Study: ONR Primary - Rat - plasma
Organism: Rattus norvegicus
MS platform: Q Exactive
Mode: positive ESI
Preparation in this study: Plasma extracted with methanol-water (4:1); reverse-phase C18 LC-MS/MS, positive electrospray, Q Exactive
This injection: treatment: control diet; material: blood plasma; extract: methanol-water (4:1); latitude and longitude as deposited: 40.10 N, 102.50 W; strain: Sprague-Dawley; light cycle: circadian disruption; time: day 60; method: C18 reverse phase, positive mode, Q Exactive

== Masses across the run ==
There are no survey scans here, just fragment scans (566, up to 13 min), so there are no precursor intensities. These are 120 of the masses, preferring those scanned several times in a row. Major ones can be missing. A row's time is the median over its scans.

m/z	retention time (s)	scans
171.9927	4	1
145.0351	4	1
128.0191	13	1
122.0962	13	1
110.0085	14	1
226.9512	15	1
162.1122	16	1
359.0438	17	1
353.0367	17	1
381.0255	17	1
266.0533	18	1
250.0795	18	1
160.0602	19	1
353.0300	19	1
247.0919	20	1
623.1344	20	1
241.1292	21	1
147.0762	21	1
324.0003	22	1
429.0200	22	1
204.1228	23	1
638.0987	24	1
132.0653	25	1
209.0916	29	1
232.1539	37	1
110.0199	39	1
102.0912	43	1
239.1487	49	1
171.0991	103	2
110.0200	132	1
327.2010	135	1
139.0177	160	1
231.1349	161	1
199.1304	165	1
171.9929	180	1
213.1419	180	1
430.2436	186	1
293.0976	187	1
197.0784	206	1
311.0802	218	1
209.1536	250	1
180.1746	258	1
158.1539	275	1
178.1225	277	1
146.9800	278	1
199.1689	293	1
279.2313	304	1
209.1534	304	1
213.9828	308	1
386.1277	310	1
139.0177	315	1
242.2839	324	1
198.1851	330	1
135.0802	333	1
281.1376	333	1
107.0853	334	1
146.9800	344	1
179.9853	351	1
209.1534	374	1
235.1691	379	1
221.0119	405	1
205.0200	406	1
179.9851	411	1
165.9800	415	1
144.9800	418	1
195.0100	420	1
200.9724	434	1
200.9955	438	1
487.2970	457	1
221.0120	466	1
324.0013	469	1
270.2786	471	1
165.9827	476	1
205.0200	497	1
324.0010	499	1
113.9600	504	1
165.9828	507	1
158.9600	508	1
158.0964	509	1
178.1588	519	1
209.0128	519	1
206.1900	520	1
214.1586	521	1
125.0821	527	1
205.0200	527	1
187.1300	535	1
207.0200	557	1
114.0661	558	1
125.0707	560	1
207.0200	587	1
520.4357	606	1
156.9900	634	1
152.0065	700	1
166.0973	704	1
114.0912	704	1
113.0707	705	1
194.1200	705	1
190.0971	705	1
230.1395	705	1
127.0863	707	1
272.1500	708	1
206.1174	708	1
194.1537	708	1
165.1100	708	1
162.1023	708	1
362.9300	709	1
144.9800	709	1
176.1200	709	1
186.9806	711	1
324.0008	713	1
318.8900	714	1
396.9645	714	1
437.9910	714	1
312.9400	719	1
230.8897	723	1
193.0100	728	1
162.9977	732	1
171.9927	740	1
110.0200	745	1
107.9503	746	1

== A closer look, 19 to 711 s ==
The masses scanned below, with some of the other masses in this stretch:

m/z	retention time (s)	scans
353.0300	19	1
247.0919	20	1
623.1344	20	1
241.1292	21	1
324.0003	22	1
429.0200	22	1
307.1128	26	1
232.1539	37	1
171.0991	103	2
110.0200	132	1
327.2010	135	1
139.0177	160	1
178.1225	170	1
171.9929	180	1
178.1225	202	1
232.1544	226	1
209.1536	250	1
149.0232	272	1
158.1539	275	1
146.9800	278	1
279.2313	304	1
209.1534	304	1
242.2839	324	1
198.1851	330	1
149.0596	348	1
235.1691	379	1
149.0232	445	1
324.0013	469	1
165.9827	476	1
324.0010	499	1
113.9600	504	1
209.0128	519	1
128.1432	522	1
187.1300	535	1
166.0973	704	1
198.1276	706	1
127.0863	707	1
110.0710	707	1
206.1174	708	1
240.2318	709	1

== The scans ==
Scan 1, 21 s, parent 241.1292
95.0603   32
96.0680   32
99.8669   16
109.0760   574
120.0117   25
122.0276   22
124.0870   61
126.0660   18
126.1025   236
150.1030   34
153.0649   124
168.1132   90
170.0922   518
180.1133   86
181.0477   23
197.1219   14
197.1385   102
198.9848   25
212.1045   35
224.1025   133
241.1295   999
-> Neutral formula C10H16N4O3 ([M+H]+); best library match Anserine, SMILES Cn1cncc1CC(N=C(O)CCN)C(=O)O.
Peak assignments: 95.0603 = C5H7N2+ | 109.0760 = C6H9N2+ | 124.0870 = C6H10N3+ | 126.1025 = C6H12N3+ | 150.1030 = C8H12N3+ loss of C2H5NO3 | 153.0649 = C7H9N2O2+ loss of C3H8N2O | 168.1132 = C8H14N3O+ loss of C2H3NO2 | 170.0922 = C7H12N3O2+ loss of C3H5NO | 180.1133 = C9H14N3O+ loss of CH3NO2 | 224.1025 = C10H14N3O3+ loss of NH3 | 241.1295 = C10H17N4O3+ (precursor)

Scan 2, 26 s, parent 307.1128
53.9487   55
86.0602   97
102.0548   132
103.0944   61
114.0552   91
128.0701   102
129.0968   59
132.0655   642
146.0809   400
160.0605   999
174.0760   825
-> C11H19N2O8+; most likely C11H18N2O8 as [M+H]+. No structure assigned.
Peak assignments: 86.0602 = C4H8NO+ | 102.0548 = C4H8NO2+ | 114.0552 = C5H8NO2+ | 128.0701 = C6H10NO2+ | 132.0655 = C5H10NO3+ | 146.0809 = C6H12NO3+ | 160.0605 = C6H10NO4+ | 174.0760 = C7H12NO4+
Possible structures for C11H18N2O8 [M+H]+ (probability): CC(C(=O)O)N(CCN(CC(=O)O)CC(=O)O)CC(=O)O, p=0.14 | COC(=O)CN(CCN(CC(=O)O)CC(=O)O)CC(=O)O (in silico), p=0.04 | CC(CN(CC(=O)O)CC(=O)O)N(CC(=O)O)CC(=O)O, p=0.03 | none of these, p=0.79

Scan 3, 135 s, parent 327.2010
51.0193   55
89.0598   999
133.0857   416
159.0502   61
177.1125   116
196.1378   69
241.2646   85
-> [M+H]+ of C14H30O8: heptaethylene glycol, OCCOCCOCCOCCOCCOCCOCCO.
Peak assignments: 89.0598 = C4H9O2+ | 133.0857 = C6H13O3+ | 177.1125 = C8H17O4+
Possible structures for C14H30O8 [M+H]+ (probability): heptaethylene glycol, OCCOCCOCCOCCOCCOCCOCCO, p=0.95 | none of these, p=0.05

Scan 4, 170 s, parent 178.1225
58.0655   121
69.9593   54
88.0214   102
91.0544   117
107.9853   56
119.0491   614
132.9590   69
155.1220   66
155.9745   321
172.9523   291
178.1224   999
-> Ion formula C11H16NO+; adduct and structure open.
Peak assignments: 58.0655 = C3H8N+ | 91.0544 = C7H7+ loss of C4H9NO | 119.0491 = C8H7O+ loss of C3H9N | 178.1224 = C11H16NO+ (precursor)
Possible structures for C11H16NO [M]+ (probability): trimethyl(phenacyl)azanium, C[N+](C)(C)CC(=O)c1ccccc1, p=0.23 | (3-formylphenyl)methyl-trimethylazanium, C[N+](C)(C)Cc1cccc(C=O)c1, p=0.18 | (2-formylphenyl)methyl-trimethylazanium, C[N+](C)(C)Cc1ccccc1C=O, p=0.17 | (4-formylphenyl)methyl-trimethylazanium, C[N+](C)(C)Cc1ccc(C=O)cc1, p=0.04 | none of these, p=0.38

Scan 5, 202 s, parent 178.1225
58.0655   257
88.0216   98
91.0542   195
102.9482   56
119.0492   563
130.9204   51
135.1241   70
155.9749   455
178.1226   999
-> Ion formula C11H16NO+; adduct and structure open.
Peak assignments: 58.0655 = C3H8N+ | 91.0542 = C7H7+ loss of C4H9NO | 119.0492 = C8H7O+ loss of C3H9N | 178.1226 = C11H16NO+ (precursor)
Possible structures for C11H16NO [M]+ (probability): trimethyl(phenacyl)azanium, C[N+](C)(C)CC(=O)c1ccccc1, p=0.23 | (3-formylphenyl)methyl-trimethylazanium, C[N+](C)(C)Cc1cccc(C=O)c1, p=0.18 | (2-formylphenyl)methyl-trimethylazanium, C[N+](C)(C)Cc1ccccc1C=O, p=0.17 | (4-formylphenyl)methyl-trimethylazanium, C[N+](C)(C)Cc1ccc(C=O)cc1, p=0.04 | none of these, p=0.38

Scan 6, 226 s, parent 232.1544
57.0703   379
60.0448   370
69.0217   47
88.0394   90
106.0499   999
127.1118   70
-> Putatively Ser-C8:0 (C11H21NO4, [M+H]+): CCCCCCCC(=O)NC(CO)C(=O)O Regioisomers cannot be ruled out by MS2.
Peak assignments: 57.0703 = C4H9+ | 60.0448 = C2H6NO+ | 88.0394 = C3H6NO2+ | 106.0499 = C3H8NO3+ | 127.1118 = C8H15O+

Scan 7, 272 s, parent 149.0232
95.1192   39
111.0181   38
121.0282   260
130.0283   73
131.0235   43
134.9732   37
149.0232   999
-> Ion formula C8H5O3+; adduct and structure open.
Peak assignments: 121.0282 = C7H5O2+ loss of CO | 149.0232 = C8H5O3+ (precursor)

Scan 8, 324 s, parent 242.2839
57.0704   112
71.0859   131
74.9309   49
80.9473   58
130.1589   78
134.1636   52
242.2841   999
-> Ion formula C16H36N+; adduct and structure open. Likely class: Organonitrogen compounds.
Peak assignments: 57.0704 = C4H9+ | 71.0859 = C5H11+ | 130.1589 = C8H20N+ | 242.2841 = C16H36N+ (precursor)

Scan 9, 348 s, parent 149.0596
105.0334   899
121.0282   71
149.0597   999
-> C9H9O2+; most likely C9H8O2 as [M+H]+. No structure assigned.
Peak assignments: 105.0334 = C7H5O+ loss of C2H4O | 121.0282 = C7H5O2+ loss of C2H4 | 149.0597 = C9H9O2+ (precursor)
Possible structures for C9H8O2 [M+H]+ (probability): Vinyl benzoate, C=COC(=O)c1ccccc1, p=0.37 | 4,5-dihydrochromen-8-one, O=C1C=CCC2=C1OC=CC2, p=0.06 | none of these, p=0.57

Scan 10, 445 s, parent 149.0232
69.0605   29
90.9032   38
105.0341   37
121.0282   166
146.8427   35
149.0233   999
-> Ion formula C8H5O3+; adduct and structure open.
Peak assignments: 105.0341 = C7H5O+ loss of CO2 | 121.0282 = C7H5O2+ loss of CO | 149.0233 = C8H5O3+ (precursor)

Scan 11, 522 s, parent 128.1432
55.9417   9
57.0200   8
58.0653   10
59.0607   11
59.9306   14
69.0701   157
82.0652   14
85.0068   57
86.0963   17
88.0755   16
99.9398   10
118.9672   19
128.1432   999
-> C8H18N+; most likely C8H17N as [M+H]+. No structure assigned.
Peak assignments: 58.0653 = C3H8N+ loss of C5H10 | 69.0701 = C5H9+ loss of C3H9N | 86.0963 = C5H12N+ loss of C3H6 | 128.1432 = C8H18N+ (precursor)
Possible structures (probability): Coniine, CCCC1CCCCN1 as [M+H]+, p=0.05 | heptaminol, CC(N)CCCC(C)(C)O as [M+H-H2O]+, p=0.04 | azonane, C1CCCCNCCC1 as [M+H]+, p=0.04 | none of these, p=0.87

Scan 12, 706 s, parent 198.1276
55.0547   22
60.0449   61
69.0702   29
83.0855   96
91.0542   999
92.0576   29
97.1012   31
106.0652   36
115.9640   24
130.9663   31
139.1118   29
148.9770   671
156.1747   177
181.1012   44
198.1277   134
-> Ion formula C14H16N+; adduct and structure open.
Peak assignments: 83.0855 = C6H11+ | 91.0542 = C7H7+ | 181.1012 = C14H13+ loss of NH3 | 198.1277 = C14H16N+ (precursor)

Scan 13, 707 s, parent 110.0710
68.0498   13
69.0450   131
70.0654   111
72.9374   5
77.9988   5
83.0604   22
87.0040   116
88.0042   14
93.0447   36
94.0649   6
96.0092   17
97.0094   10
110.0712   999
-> Ion formula C5H8N3+; adduct and structure open.
Peak assignments: 68.0498 = C4H6N+ loss of CH2N2 | 69.0450 = C3H5N2+ loss of C2H3N | 70.0654 = C4H8N+ loss of CN2 | 83.0604 = C4H7N2+ loss of HCN | 93.0447 = C5H5N2+ loss of NH3 | 110.0712 = C5H8N3+ (precursor)

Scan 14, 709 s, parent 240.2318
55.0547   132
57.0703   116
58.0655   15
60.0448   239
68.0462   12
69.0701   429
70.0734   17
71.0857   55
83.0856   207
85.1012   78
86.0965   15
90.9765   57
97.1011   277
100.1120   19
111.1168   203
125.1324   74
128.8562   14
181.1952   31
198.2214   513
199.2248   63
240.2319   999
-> Ion formula C15H30NO+; adduct and structure open.
Peak assignments: 55.0547 = C4H7+ | 57.0703 = C4H9+ | 60.0448 = C2H6NO+ | 69.0701 = C5H9+ | 71.0857 = C5H11+ | 83.0856 = C6H11+ | 85.1012 = C6H13+ | 97.1011 = C7H13+ | 111.1168 = C8H15+ | 125.1324 = C9H17+ | 181.1952 = C13H25+ loss of C2H5NO | 198.2214 = C13H28N+ loss of C2H2O | 240.2319 = C15H30NO+ (precursor)

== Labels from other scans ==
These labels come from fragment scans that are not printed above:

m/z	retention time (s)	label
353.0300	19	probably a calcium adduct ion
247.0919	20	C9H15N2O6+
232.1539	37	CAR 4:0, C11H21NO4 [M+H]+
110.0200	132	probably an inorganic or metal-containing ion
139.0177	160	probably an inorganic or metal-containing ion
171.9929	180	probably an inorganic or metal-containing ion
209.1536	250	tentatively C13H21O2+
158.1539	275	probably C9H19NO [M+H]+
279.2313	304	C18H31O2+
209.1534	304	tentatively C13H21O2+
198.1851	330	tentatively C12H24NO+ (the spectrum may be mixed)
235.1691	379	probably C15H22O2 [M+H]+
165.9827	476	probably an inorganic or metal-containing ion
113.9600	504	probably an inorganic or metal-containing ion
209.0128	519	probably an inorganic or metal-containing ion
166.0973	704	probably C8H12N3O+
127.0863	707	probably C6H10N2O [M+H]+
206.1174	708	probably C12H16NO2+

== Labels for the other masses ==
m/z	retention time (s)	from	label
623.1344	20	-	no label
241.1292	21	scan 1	putatively Anserine, C10H16N4O3 [M+H]+
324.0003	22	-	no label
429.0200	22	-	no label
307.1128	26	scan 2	probably C11H18N2O8 [M+H]+
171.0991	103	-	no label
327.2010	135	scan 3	heptaethylene glycol, C14H30O8 [M+H]+, usually a lab contaminant
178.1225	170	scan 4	C11H16NO+
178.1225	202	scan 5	C11H16NO+
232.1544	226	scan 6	putatively Ser-C8:0, C11H21NO4 [M+H]+
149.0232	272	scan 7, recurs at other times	C8H5O3+ (perhaps background, or a peak's tail)
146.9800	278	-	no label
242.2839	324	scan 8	C16H36N+
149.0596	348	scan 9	probably C9H8O2 [M+H]+
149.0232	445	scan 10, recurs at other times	C8H5O3+ (perhaps background, or a peak's tail)
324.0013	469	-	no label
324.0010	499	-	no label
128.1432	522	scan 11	probably C8H17N [M+H]+
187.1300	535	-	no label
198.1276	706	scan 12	C14H16N+
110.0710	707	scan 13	C5H8N3+
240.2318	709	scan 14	C15H30NO+